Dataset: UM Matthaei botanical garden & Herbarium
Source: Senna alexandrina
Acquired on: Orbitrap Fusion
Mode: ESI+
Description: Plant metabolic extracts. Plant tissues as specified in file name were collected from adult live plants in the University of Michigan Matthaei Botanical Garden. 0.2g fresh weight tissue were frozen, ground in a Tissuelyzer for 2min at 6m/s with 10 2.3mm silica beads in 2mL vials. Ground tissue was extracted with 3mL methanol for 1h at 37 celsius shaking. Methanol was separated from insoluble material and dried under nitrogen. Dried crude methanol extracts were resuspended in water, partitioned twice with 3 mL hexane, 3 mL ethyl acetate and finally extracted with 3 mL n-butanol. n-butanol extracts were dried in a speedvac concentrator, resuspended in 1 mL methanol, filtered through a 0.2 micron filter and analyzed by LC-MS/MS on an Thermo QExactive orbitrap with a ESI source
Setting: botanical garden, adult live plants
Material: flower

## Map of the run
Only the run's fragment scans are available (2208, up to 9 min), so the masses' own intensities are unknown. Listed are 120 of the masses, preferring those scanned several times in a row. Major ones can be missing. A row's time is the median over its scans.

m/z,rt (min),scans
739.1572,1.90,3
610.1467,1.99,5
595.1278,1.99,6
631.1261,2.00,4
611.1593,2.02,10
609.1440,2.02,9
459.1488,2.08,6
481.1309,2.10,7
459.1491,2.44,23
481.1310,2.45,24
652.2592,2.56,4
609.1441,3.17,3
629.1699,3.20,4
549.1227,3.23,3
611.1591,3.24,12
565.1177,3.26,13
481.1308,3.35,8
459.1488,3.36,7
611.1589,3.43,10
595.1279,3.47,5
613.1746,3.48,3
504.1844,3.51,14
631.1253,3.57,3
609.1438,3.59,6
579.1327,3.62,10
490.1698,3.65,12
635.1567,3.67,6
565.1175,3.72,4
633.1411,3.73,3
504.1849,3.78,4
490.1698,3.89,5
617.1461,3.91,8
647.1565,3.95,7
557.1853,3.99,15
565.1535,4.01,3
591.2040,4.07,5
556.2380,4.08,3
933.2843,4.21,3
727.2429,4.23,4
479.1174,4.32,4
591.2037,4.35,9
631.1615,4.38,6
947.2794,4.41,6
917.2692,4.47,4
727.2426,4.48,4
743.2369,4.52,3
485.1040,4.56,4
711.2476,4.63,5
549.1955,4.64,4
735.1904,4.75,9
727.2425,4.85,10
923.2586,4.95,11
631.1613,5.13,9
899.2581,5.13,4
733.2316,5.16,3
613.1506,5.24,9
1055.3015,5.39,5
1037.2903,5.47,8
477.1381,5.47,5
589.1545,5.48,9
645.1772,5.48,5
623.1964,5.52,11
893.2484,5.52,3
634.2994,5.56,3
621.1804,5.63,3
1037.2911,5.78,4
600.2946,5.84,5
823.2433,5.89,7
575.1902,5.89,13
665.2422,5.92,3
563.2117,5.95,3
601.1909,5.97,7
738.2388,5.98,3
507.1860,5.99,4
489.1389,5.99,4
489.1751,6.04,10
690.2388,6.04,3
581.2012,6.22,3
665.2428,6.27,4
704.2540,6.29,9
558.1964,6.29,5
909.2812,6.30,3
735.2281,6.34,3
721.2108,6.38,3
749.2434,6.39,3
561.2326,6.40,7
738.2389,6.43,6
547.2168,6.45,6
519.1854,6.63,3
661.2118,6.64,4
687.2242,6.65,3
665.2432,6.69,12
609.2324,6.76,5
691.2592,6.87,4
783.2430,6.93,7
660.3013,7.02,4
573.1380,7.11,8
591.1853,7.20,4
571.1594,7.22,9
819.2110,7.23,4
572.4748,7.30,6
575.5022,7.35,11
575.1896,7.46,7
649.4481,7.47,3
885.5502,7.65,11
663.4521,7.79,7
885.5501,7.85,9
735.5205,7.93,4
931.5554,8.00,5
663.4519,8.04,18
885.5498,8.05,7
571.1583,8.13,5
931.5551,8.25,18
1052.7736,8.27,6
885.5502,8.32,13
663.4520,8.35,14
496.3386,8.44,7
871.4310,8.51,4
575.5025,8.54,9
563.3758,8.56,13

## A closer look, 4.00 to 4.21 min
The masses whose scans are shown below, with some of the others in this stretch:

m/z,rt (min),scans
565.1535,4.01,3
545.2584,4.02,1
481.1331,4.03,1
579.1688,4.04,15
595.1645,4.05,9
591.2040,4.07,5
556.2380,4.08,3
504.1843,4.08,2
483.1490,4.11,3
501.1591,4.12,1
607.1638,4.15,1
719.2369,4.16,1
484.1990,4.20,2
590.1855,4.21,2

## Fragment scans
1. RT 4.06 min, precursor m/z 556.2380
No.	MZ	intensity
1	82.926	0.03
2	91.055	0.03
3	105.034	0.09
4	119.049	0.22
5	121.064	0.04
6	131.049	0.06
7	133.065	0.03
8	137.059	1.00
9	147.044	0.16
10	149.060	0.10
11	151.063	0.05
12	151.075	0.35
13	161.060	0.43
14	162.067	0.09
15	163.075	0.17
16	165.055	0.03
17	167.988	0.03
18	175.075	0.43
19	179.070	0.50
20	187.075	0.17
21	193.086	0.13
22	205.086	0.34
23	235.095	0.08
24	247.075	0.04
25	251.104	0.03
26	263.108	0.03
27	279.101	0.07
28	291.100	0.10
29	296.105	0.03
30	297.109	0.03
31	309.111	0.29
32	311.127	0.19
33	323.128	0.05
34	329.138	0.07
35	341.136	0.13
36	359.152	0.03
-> Tentatively COc1cc(C(OC2OC(CO)C(O)C(O)C2O)C(CO)Oc2ccc(C=CCO)cc2OC)ccc1O or a related isomer (C26H34O12, [M+NH4]+).
Peak formulas, by exact mass:
  105.034 C7H5O+
  119.049 C8H7O+
  131.049 C9H7O+
  137.059 C8H9O2+
  147.044 C9H7O2+
  149.060 C9H9O2+
  151.075 C9H11O2+
  161.060 C10H9O2+
  163.075 C10H11O2+
  175.075 C11H11O2+
  179.070 C10H11O3+
  187.075 C12H11O2+
  193.086 C11H13O3+
  205.086 C12H13O3+
  247.075 C17H11O2+
  279.101 C18H15O3+
  329.138 C19H21O5+

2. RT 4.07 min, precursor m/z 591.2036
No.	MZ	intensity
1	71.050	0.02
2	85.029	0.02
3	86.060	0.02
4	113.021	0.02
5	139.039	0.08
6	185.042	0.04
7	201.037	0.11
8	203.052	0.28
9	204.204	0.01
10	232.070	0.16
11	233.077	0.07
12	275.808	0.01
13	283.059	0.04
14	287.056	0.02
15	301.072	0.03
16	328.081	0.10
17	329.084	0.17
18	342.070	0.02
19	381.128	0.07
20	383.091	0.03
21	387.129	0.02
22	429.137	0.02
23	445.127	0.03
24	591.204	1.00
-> Ion C27H36NaO13+, likely [M+Na]+ of C27H36O13; structure open.
Structure candidates for C27H36O13 [M+Na]+, most likely first:
  Guaiacylglycerol beta-sinapyl ether 7-O-glucoside, COc1cc(C(OC2OC(CO)C(O)C(O)C2O)C(CO)Oc2c(OC)cc(C=CCO)cc2OC)ccc1O, p=0.46
  COc1cc(C=CCO)ccc1OC(CO)C(OC1OC(CO)C(O)C(O)C1O)c1cc(OC)c(O)c(OC)c1, p=0.13
  Citrusin B, COc1cc(C(O)C(CO)Oc2c(OC)cc(C=CCO)cc2OC)ccc1OC1OC(CO)C(O)C(O)C1O, p=0.06
  none of these, p=0.35
Peak formulas, by exact mass:
  71.050 C4H7O+
  85.029 C4H5O2+
  113.021 C3H6NaO3+
  139.039 C7H7O3+
  185.042 C6H10NaO5+
  201.037 C6H10NaO6+
  203.052 C6H12NaO6+
  232.070 C11H13NaO4+•
  287.056 C15H11O6+
  301.072 C16H13O6+
  328.081 C14H16O9+•
  329.084 C12H18NaO9+
  387.129 C17H23O10+
  429.137 C17H26NaO11+
  591.204 C27H36NaO13+ precursor

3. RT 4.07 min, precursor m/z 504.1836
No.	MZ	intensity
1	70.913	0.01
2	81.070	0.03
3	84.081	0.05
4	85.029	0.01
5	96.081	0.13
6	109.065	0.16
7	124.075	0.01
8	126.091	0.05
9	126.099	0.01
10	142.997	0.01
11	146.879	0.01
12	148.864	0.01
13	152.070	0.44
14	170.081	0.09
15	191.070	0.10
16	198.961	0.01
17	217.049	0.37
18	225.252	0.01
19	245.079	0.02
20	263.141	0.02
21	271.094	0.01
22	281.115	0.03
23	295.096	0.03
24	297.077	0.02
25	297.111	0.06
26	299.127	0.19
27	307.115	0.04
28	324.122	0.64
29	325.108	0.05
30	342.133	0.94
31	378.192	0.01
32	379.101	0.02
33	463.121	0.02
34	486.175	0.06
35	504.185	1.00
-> Precursor loses C6H10O5 to 342.133, C6H12O6 to 324.122. Ranked ion formulas (unconfirmed): C18H35NO13P+ 0.59; C29H30NO5S+ 0.20; C23H31NNaO10+ 0.13. The first would be C18H34NO13P as [M+H]+. Assuming C18H35NO13P+: assigned ions: 486.175 C18H33NO12P+, 342.133 C12H25NO8P+, 324.122 C12H23NO7P+, 299.127 C11H24O7P+, 297.111 C11H22O7P+, 217.049 C12H9O4+, 191.070 C11H11O3+, 170.081 C8H12NO3+, 152.070 C8H10NO2+, 126.091 C7H12NO+, 109.065 C7H9O+, 96.081 C6H10N+, 84.081 C5H10N+. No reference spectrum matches.

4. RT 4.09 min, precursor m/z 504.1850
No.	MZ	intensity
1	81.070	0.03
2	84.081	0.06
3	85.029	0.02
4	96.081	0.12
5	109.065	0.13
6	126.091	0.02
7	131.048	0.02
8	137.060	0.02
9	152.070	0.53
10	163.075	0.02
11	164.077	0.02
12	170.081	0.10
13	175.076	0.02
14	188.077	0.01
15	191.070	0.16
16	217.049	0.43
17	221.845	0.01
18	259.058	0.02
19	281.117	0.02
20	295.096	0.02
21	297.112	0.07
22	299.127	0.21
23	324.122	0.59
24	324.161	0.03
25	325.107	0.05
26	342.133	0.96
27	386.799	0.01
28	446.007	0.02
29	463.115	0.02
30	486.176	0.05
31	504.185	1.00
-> Precursor loses C6H10O5 to 342.133, C6H12O6 to 324.122. Ranked ion formulas (unconfirmed): C25H30NO10+ 0.75; C29H30NO5S+ 0.11. Assuming C25H30NO10+: assigned product ions: 486.176 C25H28NO9+, 342.133 C19H20NO5+, 325.107 C19H17O5+, 324.122 C19H18NO4+, 299.127 C18H19O4+, 297.112 C18H17O4+, 217.049 C12H9O4+, 191.070 C11H11O3+, 170.081 C8H12NO3+, 152.070 C8H10NO2+, 109.065 C7H9O+, 96.081 C6H10N+, 84.081 C5H10N+. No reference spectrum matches.

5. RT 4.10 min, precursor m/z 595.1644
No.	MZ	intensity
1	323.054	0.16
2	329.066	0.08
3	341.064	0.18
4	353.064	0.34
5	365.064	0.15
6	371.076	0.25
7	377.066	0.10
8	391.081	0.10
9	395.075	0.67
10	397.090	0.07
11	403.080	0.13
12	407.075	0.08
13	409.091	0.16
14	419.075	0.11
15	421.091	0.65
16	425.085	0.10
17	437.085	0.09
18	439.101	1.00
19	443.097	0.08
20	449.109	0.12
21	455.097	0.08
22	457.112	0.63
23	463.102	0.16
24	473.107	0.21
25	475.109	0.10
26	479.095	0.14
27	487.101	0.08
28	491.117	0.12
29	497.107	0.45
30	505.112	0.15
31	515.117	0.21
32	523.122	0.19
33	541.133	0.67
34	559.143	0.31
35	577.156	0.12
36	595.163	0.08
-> Ion formula C27H31O15+; adduct and structure open.
Peak formulas, by exact mass:
  323.054 C18H11O6+
  329.066 C17H13O7+
  341.064 C18H13O7+
  353.064 C19H13O7+
  371.076 C19H15O8+
  397.090 C21H17O8+
  443.097 C22H19O10+
  449.109 C21H21O11+
  457.112 C23H21O10+
  463.102 C25H19O9+
  473.107 C23H21O11+
  475.109 C19H23O14+
  479.095 C25H19O10+
  491.117 C23H23O12+
  497.107 C25H21O11+
  505.112 C27H21O10+
  515.117 C25H23O12+
  523.122 C27H23O11+
  541.133 C27H25O12+ (loss of 3 H2O)
  559.143 C27H27O13+ (loss of 2 H2O)
  577.156 C27H29O14+ (loss of H2O)
  595.163 C27H31O15+ precursor

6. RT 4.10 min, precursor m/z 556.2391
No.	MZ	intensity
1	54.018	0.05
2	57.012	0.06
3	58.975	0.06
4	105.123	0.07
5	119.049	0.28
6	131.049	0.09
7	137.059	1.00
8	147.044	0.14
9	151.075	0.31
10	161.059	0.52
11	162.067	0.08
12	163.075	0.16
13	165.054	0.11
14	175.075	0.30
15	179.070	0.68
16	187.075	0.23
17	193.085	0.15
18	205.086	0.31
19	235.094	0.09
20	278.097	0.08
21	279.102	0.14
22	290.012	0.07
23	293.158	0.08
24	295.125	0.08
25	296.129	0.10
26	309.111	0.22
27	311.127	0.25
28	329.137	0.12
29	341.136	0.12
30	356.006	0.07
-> Tentatively COc1cc(C(OC2OC(CO)C(O)C(O)C2O)C(CO)Oc2ccc(C=CCO)cc2OC)ccc1O or a related isomer (C26H34O12, [M+NH4]+).
Peak formulas, by exact mass:
  119.049 C8H7O+
  131.049 C9H7O+
  137.059 C8H9O2+
  147.044 C9H7O2+
  151.075 C9H11O2+
  161.059 C10H9O2+
  163.075 C10H11O2+
  165.054 C9H9O3+
  175.075 C11H11O2+
  179.070 C10H11O3+
  187.075 C12H11O2+
  193.085 C11H13O3+
  205.086 C12H13O3+
  278.097 C21H12N+
  279.102 C18H15O3+
  296.129 C18H18NO3+
  329.137 C19H21O5+

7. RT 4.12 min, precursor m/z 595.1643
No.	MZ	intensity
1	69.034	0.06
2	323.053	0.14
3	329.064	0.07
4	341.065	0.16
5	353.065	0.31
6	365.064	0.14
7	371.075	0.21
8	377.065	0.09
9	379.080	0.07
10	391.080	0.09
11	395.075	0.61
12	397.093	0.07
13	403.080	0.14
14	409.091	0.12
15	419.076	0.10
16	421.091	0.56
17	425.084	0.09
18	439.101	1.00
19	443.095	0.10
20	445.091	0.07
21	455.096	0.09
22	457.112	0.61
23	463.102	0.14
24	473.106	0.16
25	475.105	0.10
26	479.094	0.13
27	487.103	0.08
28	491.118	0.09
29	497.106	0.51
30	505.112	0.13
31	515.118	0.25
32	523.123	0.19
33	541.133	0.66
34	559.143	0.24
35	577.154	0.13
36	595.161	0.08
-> Ion formula C27H31O15+; adduct and structure open.
Peak formulas, by exact mass:
  69.034 C4H5O+
  341.065 C18H13O7+
  353.065 C19H13O7+
  371.075 C19H15O8+
  397.093 C21H17O8+
  445.091 C25H17O8+
  457.112 C23H21O10+
  463.102 C25H19O9+
  473.106 C23H21O11+
  475.105 C26H19O9+
  491.118 C23H23O12+
  497.106 C25H21O11+
  505.112 C27H21O10+
  515.118 C25H23O12+
  523.123 C27H23O11+
  541.133 C27H25O12+ (loss of 3 H2O)
  559.143 C27H27O13+ (loss of 2 H2O)
  577.154 C27H29O14+ (loss of H2O)
  595.161 C27H31O15+ precursor

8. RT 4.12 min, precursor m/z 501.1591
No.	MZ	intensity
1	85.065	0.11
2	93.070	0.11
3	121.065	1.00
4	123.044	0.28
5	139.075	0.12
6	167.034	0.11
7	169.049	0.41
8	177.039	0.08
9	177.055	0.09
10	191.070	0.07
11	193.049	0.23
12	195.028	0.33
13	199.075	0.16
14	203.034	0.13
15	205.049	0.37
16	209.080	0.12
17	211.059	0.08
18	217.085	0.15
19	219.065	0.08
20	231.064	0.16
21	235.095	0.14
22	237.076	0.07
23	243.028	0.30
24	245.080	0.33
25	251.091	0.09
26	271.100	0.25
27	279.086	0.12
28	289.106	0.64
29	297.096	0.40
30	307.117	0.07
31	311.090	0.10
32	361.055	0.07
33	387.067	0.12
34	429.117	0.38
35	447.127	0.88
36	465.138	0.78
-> Ion formula probably C22H29O13+.
Peak formulas, by exact mass:
  85.065 C5H9O+
  93.070 C7H9+
  121.065 C8H9O+
  123.044 C7H7O2+
  139.075 C8H11O2+
  167.034 C8H7O4+
  169.049 C8H9O4+
  177.039 C6H9O6+
  177.055 C10H9O3+
  191.070 C11H11O3+
  193.049 C10H9O4+
  195.028 C9H7O5+
  199.075 C13H11O2+
  203.034 C11H7O4+
  205.049 C11H9O4+
  209.080 C11H13O4+
  211.059 C10H11O5+
  219.065 C12H11O4+
  237.076 C12H13O5+
  243.028 C13H7O5+
  251.091 C13H15O5+
  279.086 C14H15O6+
  289.106 C16H17O5+
  297.096 C14H17O7+
  307.117 C16H19O6+
  429.117 C22H21O9+
  447.127 C22H23O10+ (loss of 3 H2O)
  465.138 C22H25O11+ (loss of 2 H2O)

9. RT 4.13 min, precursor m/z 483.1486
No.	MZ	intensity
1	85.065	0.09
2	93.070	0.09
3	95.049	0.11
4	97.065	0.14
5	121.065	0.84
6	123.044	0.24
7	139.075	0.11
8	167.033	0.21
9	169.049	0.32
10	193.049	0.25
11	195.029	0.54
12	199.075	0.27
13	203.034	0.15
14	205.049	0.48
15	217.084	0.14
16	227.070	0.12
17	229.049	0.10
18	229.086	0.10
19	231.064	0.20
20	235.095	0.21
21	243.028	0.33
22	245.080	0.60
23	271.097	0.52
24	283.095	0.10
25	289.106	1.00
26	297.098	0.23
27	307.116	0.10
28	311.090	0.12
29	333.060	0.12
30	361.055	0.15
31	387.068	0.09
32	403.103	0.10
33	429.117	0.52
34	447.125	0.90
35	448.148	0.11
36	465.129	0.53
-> Ion C22H27O12+, likely [M+H]+ of C22H26O12; structure open.
Peak formulas, by exact mass:
  85.065 C5H9O+
  93.070 C7H9+
  95.049 C6H7O+
  97.065 C6H9O+
  121.065 C8H9O+
  123.044 C7H7O2+
  139.075 C8H11O2+
  167.033 C8H7O4+
  169.049 C8H9O4+
  193.049 C10H9O4+
  195.029 C9H7O5+
  199.075 C13H11O2+
  203.034 C11H7O4+
  205.049 C11H9O4+
  227.070 C14H11O3+
  229.049 C13H9O4+
  229.086 C14H13O3+
  231.064 C13H11O4+
  243.028 C13H7O5+
  245.080 C14H13O4+
  271.097 C16H15O4+
  289.106 C16H17O5+
  297.098 C14H17O7+
  333.060 C16H13O8+
  403.103 C20H19O9+
  429.117 C22H21O9+ (loss of 3 H2O)

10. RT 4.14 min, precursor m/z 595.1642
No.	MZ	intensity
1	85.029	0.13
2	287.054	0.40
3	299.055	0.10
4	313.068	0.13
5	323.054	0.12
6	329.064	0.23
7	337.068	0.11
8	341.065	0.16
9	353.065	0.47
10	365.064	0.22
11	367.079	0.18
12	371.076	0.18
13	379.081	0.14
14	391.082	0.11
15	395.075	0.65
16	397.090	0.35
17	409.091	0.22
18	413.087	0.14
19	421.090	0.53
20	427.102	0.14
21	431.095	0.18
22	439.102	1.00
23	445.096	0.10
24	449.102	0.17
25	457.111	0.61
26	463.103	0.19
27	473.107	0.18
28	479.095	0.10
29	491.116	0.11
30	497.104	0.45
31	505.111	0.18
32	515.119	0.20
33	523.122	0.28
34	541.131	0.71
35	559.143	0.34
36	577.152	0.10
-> Ion formula C27H31O15+; adduct and structure open.

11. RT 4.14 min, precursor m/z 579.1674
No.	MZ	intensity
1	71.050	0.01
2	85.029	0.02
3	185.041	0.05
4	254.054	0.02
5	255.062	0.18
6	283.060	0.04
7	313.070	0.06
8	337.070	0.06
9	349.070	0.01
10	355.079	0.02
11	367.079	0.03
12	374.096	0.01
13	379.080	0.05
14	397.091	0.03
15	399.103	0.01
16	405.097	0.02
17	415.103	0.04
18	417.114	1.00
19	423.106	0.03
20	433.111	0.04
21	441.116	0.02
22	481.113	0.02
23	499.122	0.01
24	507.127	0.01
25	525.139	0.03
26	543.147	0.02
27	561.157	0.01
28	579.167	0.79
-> Precursor loses C6H10O5 to 417.114, C12H20O10 to 255.062. No formula scored well. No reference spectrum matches.

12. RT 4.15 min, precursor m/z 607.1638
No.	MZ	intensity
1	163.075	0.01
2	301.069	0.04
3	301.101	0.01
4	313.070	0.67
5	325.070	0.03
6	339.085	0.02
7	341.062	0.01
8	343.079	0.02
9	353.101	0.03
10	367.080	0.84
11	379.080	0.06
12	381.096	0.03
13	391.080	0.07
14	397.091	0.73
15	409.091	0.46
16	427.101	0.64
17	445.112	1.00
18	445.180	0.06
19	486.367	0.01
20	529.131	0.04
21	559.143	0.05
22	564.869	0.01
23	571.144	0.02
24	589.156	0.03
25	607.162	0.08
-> Ion formula probably C28H31O15+.
Peak formulas, by exact mass:
  313.070 C17H13O6+
  367.080 C20H15O7+
  379.080 C21H15O7+
  397.091 C21H17O8+
  409.091 C22H17O8+
  427.101 C22H19O9+
  445.112 C22H21O10+
  559.143 C27H27O13+ (loss of CH4O2)
  607.162 C28H31O15+ precursor

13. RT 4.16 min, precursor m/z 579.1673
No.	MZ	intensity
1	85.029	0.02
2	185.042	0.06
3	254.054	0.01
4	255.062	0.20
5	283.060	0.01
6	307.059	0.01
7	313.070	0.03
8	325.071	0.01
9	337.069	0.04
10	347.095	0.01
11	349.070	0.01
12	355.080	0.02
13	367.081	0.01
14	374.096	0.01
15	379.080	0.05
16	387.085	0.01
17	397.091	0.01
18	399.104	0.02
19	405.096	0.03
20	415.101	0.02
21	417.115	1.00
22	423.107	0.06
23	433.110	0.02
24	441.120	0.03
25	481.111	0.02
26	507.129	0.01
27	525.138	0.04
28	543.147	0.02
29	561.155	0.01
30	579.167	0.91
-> Precursor loses C6H10O5 to 417.115, C12H20O10 to 255.062. Ranked ion formulas (unconfirmed): C25H32NaO14+ 0.24. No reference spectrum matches.

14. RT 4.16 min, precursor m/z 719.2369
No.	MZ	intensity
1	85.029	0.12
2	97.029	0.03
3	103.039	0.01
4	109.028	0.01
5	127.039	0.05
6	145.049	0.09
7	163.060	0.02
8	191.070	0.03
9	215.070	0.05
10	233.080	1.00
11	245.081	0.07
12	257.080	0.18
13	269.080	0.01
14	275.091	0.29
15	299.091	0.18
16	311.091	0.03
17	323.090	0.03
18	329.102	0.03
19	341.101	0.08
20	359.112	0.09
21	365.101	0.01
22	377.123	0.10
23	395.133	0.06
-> Ion formula probably C31H43O19+.
Peak formulas, by exact mass:
  85.029 C4H5O2+
  127.039 C6H7O3+
  145.049 C6H9O4+
  215.070 C13H11O3+
  233.080 C13H13O4+
  245.081 C14H13O4+
  257.080 C15H13O4+
  275.091 C15H15O5+
  299.091 C17H15O5+
  341.101 C19H17O6+
  359.112 C19H19O7+
  377.123 C19H21O8+
  395.133 C19H23O9+

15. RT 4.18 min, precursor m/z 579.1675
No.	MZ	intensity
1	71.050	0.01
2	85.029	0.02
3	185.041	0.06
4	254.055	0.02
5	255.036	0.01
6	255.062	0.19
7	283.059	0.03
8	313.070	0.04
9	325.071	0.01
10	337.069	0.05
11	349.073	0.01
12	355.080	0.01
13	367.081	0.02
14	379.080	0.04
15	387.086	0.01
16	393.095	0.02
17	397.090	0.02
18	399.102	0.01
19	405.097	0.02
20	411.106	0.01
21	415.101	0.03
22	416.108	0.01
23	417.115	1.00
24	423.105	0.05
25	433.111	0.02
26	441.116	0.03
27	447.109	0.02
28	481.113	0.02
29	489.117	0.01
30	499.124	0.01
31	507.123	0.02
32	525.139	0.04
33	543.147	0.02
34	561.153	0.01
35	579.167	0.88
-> Precursor loses C6H10O5 to 417.115, C12H20O10 to 255.062. No formula scored well. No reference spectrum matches.

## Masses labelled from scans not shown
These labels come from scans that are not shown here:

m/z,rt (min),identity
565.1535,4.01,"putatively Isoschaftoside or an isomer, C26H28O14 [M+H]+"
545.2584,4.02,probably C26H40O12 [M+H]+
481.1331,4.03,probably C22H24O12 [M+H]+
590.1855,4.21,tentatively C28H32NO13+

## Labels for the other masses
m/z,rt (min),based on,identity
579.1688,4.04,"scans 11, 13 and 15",unlabelled
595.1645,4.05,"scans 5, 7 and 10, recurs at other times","C27H31O15+ (perhaps background, or a peak's tail)"
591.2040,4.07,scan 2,probably C27H36O13 [M+Na]+
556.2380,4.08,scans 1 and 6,"tentatively COc1cc(C(OC2OC(CO)C(O)C(O)C2O)C(CO)Oc2ccc(C=CCO)cc2OC)ccc1O or an isomer, C26H34O12 [M+NH4]+"
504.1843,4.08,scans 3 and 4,unlabelled
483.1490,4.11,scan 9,probably C22H26O12 [M+H]+
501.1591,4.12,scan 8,tentatively C22H29O13+
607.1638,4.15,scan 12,tentatively C28H31O15+
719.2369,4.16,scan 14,tentatively C31H43O19+
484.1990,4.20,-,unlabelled